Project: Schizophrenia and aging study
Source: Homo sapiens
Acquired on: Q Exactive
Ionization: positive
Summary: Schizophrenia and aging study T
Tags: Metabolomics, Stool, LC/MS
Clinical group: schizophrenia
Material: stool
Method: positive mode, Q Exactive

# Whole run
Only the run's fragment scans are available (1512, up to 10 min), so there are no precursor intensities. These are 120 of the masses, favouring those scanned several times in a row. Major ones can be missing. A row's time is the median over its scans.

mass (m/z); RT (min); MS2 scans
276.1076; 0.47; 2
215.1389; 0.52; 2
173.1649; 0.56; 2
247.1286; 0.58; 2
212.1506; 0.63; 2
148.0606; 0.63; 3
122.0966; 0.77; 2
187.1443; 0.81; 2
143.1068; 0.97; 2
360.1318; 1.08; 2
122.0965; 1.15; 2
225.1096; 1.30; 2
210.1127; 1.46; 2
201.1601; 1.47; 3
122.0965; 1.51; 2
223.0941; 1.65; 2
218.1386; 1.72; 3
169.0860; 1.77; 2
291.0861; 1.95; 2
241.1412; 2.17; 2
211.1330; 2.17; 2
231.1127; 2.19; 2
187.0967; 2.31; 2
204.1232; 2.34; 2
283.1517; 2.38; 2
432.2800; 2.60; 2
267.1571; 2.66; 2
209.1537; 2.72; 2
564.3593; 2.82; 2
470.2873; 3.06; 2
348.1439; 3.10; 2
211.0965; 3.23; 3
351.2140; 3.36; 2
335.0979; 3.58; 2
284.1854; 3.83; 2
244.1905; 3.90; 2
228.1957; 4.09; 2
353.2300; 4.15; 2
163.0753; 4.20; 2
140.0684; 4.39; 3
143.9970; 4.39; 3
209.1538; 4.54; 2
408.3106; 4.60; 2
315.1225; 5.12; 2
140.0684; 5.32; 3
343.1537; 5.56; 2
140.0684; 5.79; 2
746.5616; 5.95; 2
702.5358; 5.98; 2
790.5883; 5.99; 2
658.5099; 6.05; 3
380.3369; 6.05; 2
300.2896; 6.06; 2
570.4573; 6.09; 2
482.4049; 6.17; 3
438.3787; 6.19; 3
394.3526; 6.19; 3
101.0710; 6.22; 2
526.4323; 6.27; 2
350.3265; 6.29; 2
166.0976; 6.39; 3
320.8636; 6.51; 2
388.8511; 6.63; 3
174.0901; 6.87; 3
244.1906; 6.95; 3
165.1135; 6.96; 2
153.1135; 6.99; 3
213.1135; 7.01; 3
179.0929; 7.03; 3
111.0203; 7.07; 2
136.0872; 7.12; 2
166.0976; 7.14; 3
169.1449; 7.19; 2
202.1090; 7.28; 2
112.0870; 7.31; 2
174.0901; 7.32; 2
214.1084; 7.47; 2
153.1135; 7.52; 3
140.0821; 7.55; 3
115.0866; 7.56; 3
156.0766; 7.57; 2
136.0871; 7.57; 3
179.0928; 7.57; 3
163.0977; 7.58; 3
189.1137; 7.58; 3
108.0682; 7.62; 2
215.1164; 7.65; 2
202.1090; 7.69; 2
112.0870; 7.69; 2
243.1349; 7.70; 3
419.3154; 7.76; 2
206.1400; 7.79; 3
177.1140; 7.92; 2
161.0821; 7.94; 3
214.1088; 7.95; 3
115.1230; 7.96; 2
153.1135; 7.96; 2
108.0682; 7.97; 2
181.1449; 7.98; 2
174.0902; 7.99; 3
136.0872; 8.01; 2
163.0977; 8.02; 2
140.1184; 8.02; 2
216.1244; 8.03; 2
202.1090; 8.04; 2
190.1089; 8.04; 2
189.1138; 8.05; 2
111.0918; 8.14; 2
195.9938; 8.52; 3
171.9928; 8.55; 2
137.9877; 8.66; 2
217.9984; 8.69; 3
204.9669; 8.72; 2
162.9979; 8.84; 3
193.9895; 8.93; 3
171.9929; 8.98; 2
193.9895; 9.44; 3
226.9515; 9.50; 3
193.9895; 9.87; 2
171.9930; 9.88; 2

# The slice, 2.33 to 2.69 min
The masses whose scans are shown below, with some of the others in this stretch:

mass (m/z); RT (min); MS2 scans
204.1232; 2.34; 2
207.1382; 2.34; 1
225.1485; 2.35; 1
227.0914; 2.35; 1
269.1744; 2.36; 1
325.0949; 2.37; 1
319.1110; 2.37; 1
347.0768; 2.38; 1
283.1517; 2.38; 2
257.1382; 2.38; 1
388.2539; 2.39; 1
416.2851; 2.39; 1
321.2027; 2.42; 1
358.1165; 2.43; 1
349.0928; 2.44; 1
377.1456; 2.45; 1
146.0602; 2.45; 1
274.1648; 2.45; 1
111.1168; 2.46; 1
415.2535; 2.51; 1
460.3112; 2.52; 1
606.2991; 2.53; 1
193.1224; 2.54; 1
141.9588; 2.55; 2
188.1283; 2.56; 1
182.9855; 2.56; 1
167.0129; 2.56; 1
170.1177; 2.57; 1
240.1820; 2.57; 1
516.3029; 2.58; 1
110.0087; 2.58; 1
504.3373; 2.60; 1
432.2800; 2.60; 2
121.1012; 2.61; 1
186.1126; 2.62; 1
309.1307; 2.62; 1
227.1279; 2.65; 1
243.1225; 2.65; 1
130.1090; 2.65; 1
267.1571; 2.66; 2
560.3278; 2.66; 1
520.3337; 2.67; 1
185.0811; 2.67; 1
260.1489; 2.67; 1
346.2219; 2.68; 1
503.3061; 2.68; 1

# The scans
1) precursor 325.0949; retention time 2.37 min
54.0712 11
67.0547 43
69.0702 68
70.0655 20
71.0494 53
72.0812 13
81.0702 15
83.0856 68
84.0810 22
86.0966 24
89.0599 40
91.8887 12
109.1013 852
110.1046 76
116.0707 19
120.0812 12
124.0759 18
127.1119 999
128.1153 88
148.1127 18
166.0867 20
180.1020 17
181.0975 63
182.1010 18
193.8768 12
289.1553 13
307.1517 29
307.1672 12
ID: Ion formula probably C13H17N4O4S+. This ion alone may not settle the call.

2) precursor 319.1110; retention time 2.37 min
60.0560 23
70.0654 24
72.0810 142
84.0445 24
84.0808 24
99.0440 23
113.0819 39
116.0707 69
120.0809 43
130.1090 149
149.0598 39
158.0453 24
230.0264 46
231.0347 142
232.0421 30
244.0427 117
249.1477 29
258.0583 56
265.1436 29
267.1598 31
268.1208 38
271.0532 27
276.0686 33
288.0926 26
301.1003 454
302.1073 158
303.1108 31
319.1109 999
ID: Ion formula probably C16H19N2O3S+.
Peaks: 70.0654 C4H8N+; 72.0810 C4H10N+; 84.0445 C4H6NO+; 84.0808 C5H10N+; 99.0440 C5H7O2+; 116.0707 C5H10NO2+; 120.0809 C8H10N+; 149.0598 C9H9O2+; 230.0264 C12H8NO2S+ (loss of C4H11NO); 231.0347 C12H9NO2S+•; 232.0421 C12H10NO2S+ (loss of C4H9NO); 244.0427 C13H10NO2S+ (loss of C3H9NO); 258.0583 C14H12NO2S+ (loss of C2H7NO); 271.0532 C14H11N2O2S+; 276.0686 C14H14NO3S+ (loss of C2H5N); 301.1003 C16H17N2O2S+ (loss of H2O); 319.1109 C16H19N2O3S+ precursor

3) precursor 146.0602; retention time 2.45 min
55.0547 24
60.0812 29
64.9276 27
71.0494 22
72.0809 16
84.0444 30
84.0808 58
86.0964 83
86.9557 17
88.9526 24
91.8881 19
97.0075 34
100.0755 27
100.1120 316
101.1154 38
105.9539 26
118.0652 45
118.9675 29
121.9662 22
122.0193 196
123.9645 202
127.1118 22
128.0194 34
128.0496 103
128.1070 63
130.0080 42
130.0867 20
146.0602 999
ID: The ion is C9H8NO+. A better scan would help confirm this.

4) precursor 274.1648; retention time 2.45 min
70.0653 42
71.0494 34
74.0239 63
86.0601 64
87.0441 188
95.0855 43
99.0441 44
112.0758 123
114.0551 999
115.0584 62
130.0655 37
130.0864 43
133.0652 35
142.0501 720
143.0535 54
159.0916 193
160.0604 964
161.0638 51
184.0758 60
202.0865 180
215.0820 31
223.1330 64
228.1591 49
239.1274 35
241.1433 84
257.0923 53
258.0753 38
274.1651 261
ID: Likely formula C13H23NO5 ([M+H]+, ion C13H24NO5+).
Peaks: 70.0653 C4H8N+; 74.0239 C2H4NO2+; 86.0601 C4H8NO+; 87.0441 C4H7O2+; 95.0855 C7H11+; 99.0441 C5H7O2+; 112.0758 C6H10NO+; 114.0551 C5H8NO2+; 130.0864 C6H12NO2+; 142.0501 C6H8NO3+; 160.0604 C6H10NO4+; 228.1591 C12H22NO3+ (loss of CH2O2); 274.1651 C13H24NO5+ precursor

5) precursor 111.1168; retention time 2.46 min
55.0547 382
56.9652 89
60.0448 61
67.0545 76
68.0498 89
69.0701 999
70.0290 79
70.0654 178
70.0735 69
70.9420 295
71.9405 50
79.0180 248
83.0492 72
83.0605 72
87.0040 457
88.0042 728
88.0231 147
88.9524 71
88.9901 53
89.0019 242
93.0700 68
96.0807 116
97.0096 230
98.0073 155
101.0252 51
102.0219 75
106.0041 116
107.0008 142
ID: Precursor loses C3H6 to 69.0701, C4H8 to 55.0547. Fragments with one fitting formula: 69.0701 C5H9+, 67.0545 C5H7+, 55.0547 C4H7+.

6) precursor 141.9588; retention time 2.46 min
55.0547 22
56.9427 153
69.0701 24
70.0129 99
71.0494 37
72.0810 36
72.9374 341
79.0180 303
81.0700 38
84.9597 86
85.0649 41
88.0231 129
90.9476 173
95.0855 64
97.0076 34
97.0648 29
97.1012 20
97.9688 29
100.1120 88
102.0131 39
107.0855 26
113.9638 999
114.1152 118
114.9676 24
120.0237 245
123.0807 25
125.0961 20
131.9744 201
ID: Probably not a sample metabolite as such: iron adduct ion, FeC3H4NO2+.

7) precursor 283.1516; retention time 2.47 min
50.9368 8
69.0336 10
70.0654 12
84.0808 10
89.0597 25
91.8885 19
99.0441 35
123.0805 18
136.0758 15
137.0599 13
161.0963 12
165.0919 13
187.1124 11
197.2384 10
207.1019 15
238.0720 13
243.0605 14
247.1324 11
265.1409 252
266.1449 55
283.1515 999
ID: Likely formula C13H24O5 ([M+Na]+, ion C13H24NaO5+).
Peaks: 69.0336 C4H5O+; 89.0597 C4H9O2+; 99.0441 C5H7O2+; 123.0805 C8H11O+; 137.0599 C8H9O2+; 161.0963 C11H13O+; 165.0919 C10H13O2+; 187.1124 C13H15O+; 265.1409 C13H22NaO4+ (loss of H2O); 283.1515 C13H24NaO5+ precursor

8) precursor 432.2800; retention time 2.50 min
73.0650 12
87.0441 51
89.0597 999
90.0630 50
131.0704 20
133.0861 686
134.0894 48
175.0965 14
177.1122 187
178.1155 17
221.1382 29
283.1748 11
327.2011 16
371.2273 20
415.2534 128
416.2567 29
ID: [M+NH4]+ of C18H38O10, probably Nonaethylene glycol, OCCOCCOCCOCCOCCOCCOCCOCCOCCO. Likely class: Organooxygen compounds.
Candidates for C18H38O10 [M+NH4]+, with the chance of each: Nonaethylene glycol, OCCOCCOCCOCCOCCOCCOCCOCCOCCO: 0.88; none of these: 0.12
Peaks: 87.0441 C4H7O2+; 89.0597 C4H9O2+ from *CCOCCO; 133.0861 C6H13O3+ from *CCOCCOCCO; 177.1122 C8H17O4+ from *CCOCCOCCOCCO; 415.2534 C18H39O10+ (loss of NH3)

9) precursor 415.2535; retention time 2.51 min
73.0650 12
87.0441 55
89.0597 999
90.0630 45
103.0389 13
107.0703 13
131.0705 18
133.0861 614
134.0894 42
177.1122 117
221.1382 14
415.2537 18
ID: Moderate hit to Nonaethylene glycol, OCCOCCOCCOCCOCCOCCOCCOCCOCCO; C18H38O10 as [M+H]+. The formula is firmer than the structure.
Peaks: 87.0441 C4H7O2+; 89.0597 C4H9O2+; 107.0703 C4H11O3+; 131.0705 C6H11O3+; 133.0861 C6H13O3+; 177.1122 C8H17O4+; 221.1382 C10H21O5+; 415.2537 C18H39O10+ precursor

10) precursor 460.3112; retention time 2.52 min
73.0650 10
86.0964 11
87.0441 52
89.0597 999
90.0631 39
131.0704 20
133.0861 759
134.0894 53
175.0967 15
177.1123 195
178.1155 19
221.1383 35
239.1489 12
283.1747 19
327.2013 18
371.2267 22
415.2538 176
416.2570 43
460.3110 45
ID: Tentatively PEG-10EO, CCOCCOCCOCCOCCOCCOCCOCCOCCOCCO (C20H42O10, [M+NH4]+).
Candidates for C20H42O10 [M+NH4]+, with the chance of each: PEG-10EO, CCOCCOCCOCCOCCOCCOCCOCCOCCOCCO: 0.55; none of these: 0.45
Peaks: 87.0441 C4H7O2+; 89.0597 C4H9O2+; 133.0861 C6H13O3+; 177.1123 C8H17O4+; 415.2538 C18H39O10+ (loss of C2H7N); 460.3110 C20H46NO10+ precursor

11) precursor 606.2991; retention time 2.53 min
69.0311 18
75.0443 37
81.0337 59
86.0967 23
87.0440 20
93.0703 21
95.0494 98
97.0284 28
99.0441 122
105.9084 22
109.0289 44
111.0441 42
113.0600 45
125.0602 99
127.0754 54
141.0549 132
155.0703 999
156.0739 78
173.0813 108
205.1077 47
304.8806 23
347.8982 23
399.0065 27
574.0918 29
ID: Likely formula C24H44O16 ([M+NH4]+, ion C24H48NO16+).
Candidates for C24H44O16 [M+NH4]+, with the chance of each: COCC1OC(OC2C(COC)OC(OC3C(COC)OC(O)C(OC)C3O)C(OC)C2O)C(OC)C(O)C1O: 0.44; COC1C(O)OC(CO)C(OC2OC(CO)C(OC3OC(CO)C(O)C(OC)C3OC)C(OC)C2OC)C1OC: 0.08; COCC1OC(OC2C(COC)OC(OC3C(COC)OC(O)C(O)C3OC)C(O)C2OC)C(O)C(OC)C1O: 0.06; none of these: 0.42
Peaks: 81.0337 C5H5O+; 95.0494 C6H7O+; 99.0441 C5H7O2+; 109.0289 C6H5O2+; 111.0441 C6H7O2+; 113.0600 C6H9O2+; 125.0602 C7H9O2+; 127.0754 C7H11O2+; 141.0549 C7H9O3+; 155.0703 C8H11O3+; 173.0813 C8H13O4+; 205.1077 C9H17O5+

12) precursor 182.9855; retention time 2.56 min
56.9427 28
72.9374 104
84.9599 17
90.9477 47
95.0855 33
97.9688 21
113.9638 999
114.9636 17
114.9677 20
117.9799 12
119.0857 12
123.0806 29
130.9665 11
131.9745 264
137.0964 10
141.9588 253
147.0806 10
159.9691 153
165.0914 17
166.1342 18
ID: Reads as inorganic or metal-containing ion.

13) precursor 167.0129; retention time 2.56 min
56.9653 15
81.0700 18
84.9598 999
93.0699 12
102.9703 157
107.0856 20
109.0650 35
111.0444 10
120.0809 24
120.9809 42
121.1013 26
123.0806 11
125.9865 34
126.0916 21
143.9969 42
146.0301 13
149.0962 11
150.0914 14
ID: Reads as inorganic or metal-containing ion.

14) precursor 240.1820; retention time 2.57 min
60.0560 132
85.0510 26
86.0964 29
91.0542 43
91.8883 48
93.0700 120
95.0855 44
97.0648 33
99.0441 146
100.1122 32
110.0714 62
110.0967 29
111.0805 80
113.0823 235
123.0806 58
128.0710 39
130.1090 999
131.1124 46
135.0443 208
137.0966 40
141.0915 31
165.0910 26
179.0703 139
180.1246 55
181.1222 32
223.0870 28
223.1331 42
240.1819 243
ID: Tentative formulas, best first: C11H22N5O+, score 0.23. Fragments with one fitting formula: 113.0823 C4H9N4+, 110.0714 C5H8N3+.

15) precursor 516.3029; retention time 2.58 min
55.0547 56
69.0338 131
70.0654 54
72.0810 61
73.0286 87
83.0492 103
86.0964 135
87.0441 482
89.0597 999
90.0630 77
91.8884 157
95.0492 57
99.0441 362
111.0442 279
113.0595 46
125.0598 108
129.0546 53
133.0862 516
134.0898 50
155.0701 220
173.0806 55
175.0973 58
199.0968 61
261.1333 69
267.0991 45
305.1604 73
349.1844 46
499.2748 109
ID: Ion formula probably C22H46NO12+.
Candidates for C22H42O12 [M+NH4]+, with the chance of each: OCCOCCOCCOCCOC1COC2C(OCCOCCOCCOCCO)COC12: 0.28; O=C(CCCCC(=O)OCCOCCOCCOCCO)OCCOCCOCCOCCO: 0.06; OCCOCCOCCOCCOCCOC1COC2C(OCCOCCOCCO)COC12 (in silico): 0.03; none of these: 0.63
Peaks: 55.0547 C4H7+; 69.0338 C4H5O+; 73.0286 C3H5O2+; 83.0492 C5H7O+; 87.0441 C4H7O2+; 89.0597 C4H9O2+; 95.0492 C6H7O+; 99.0441 C5H7O2+; 111.0442 C6H7O2+; 113.0595 C6H9O2+; 125.0598 C7H9O2+; 129.0546 C6H9O3+; 133.0862 C6H13O3+; 155.0701 C8H11O3+; 173.0806 C8H13O4+; 175.0973 C8H15O4+; 199.0968 C10H15O4+; 261.1333 C12H21O6+; 499.2748 C22H43O12+ (loss of NH3)

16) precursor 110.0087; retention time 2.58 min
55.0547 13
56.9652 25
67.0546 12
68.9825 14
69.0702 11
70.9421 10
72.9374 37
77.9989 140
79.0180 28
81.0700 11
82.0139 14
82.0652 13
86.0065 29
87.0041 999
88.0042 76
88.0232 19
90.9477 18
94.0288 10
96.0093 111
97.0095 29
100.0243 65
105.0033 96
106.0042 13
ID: Probably not a sample metabolite as such: magnesium adduct ion, MgC3H4NO2+.

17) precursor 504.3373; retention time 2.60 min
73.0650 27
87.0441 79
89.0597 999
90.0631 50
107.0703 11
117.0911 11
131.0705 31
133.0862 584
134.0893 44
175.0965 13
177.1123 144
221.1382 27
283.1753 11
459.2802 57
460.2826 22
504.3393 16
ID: Tentatively CCOCCOCCOCCOCCOCCOCCOCCOCCOCCOCCO (C22H46O11, [M+NH4]+).
Candidates for C22H46O11 [M+NH4]+, with the chance of each: CCOCCOCCOCCOCCOCCOCCOCCOCCOCCOCCO: 0.64; OCCOCCOCCOCCOCCCCOCCOCCOCCOCCOCCO: 0.03; none of these: 0.33
Peaks: 87.0441 C4H7O2+; 89.0597 C4H9O2+; 133.0862 C6H13O3+; 177.1123 C8H17O4+; 459.2802 C20H43O11+ (loss of C2H7N); 504.3393 C22H50NO11+ precursor

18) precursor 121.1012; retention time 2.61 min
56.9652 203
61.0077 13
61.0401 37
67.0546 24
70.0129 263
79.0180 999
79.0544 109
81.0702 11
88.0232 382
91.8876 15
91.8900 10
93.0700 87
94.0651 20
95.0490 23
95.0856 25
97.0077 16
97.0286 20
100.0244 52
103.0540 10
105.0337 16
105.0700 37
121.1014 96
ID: The ion is C9H13+. A better scan would help confirm this. Much of the strong signal is not assigned to this ion.

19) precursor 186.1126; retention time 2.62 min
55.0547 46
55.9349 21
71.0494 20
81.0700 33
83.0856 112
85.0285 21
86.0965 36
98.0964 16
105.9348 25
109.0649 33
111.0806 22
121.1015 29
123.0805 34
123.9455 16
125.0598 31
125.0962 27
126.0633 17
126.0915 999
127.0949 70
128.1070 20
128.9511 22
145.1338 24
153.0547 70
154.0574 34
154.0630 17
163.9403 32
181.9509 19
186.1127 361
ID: Likely formula C9H15NO3 ([M+H]+, ion C9H16NO3+).
Peaks: 55.0547 C4H7+; 83.0856 C6H11+; 126.0915 C7H12NO+ (loss of C2H4O2); 186.1127 C9H16NO3+ precursor

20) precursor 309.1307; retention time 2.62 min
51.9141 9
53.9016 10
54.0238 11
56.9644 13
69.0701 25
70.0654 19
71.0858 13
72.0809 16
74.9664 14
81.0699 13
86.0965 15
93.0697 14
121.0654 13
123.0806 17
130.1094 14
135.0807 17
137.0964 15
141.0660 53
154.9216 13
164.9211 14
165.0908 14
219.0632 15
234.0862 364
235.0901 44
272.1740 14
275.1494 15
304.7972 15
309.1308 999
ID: Likely formula C14H22O6 ([M+Na]+, ion C14H22NaO6+).
Candidates for C14H22O6 [M+Na]+, with the chance of each: COc1cc(CCCO)cc(OC)c1OC(CO)CO: 0.29; none of these: 0.71
Peaks: 69.0701 C5H9+; 123.0806 C8H11O+; 135.0807 C9H11O+; 137.0964 C9H13O+; 219.0632 C10H12NaO4+ (loss of C4H10O2); 234.0862 C11H15NaO4+•; 309.1308 C14H22NaO6+ precursor

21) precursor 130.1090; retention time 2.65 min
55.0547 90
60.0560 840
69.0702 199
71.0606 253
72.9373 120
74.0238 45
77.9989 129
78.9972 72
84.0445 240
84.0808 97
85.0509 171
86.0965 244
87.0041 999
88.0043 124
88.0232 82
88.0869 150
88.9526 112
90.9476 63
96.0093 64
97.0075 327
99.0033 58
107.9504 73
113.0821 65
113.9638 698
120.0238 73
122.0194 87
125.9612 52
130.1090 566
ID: Likely formula C4H11N5 ([M+H]+, ion C4H12N5+). Much of the strong signal is not assigned to this ion.

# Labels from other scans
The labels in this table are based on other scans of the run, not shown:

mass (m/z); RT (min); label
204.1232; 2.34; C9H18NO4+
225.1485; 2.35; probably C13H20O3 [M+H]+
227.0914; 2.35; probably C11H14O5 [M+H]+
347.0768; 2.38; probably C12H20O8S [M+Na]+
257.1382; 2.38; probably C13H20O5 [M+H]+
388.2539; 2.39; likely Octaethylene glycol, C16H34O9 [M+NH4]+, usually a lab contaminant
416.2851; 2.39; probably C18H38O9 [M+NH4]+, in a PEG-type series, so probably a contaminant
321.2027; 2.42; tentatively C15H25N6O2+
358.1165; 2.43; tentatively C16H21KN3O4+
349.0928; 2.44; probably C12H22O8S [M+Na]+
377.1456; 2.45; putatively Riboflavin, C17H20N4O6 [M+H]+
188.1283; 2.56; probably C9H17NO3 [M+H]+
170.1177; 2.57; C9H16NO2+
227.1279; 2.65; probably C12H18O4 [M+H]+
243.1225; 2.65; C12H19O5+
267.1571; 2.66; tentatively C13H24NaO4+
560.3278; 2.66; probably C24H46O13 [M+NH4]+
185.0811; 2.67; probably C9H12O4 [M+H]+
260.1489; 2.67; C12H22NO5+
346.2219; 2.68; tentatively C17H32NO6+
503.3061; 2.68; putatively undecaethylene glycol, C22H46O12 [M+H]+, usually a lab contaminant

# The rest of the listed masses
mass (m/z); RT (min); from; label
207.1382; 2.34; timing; probably [M+H-H2O]+ of the molecule that gives 225.1485 (C13H20O3)
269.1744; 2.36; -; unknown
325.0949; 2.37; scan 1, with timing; tentatively C13H17N4O4S+, though it may just be [M+H]+ of the molecule that gives 347.0768 (C12H20O8S)
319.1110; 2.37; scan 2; tentatively C16H19N2O3S+
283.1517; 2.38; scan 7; probably C13H24O5 [M+Na]+
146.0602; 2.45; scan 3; probably C9H8NO+
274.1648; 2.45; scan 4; probably C13H23NO5 [M+H]+
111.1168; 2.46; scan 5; unknown
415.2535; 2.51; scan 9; tentatively Nonaethylene glycol or an isomer, C18H38O10 [M+H]+, usually a lab contaminant
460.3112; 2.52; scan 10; tentatively PEG-10EO, C20H42O10 [M+NH4]+, usually a lab contaminant
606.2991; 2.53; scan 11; probably C24H44O16 [M+NH4]+
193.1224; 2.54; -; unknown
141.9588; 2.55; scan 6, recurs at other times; probably an iron adduct ion (perhaps background, or a peak's tail)
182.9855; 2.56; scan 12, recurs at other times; probably an inorganic or metal-containing ion (perhaps background, or a peak's tail)
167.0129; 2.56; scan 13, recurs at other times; probably an inorganic or metal-containing ion (perhaps background, or a peak's tail)
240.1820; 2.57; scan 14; unknown
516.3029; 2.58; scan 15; tentatively C22H46NO12+
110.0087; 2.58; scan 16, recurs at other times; probably a magnesium adduct ion (perhaps background, or a peak's tail)
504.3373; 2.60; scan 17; tentatively CCOCCOCCOCCOCCOCCOCCOCCOCCOCCOCCO, C22H46O11 [M+NH4]+, usually a lab contaminant
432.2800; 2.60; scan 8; likely Nonaethylene glycol, C18H38O10 [M+NH4]+, usually a lab contaminant
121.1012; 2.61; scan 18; probably C9H13+ (the spectrum may be mixed)
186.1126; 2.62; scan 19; probably C9H15NO3 [M+H]+
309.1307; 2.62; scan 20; probably C14H22O6 [M+Na]+
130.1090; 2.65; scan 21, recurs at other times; probably C4H11N5 [M+H]+ (the spectrum may be mixed) (perhaps background, or a peak's tail)
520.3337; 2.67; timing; probably [M+NH4]+ of the molecule that gives 503.3061 (putatively undecaethylene glycol), usually a lab contaminant

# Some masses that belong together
- At 2.35 min, 2 masses probably come from one molecule, C13H20O3: 225.1485 [M+H]+ and 207.1382 [M+H-H2O]+.
- At 2.68 min, 2 masses probably come from one molecule, putatively undecaethylene glycol (C22H46O12), usually a lab contaminant: 503.3061 [M+H]+ and 520.3337 [M+NH4]+.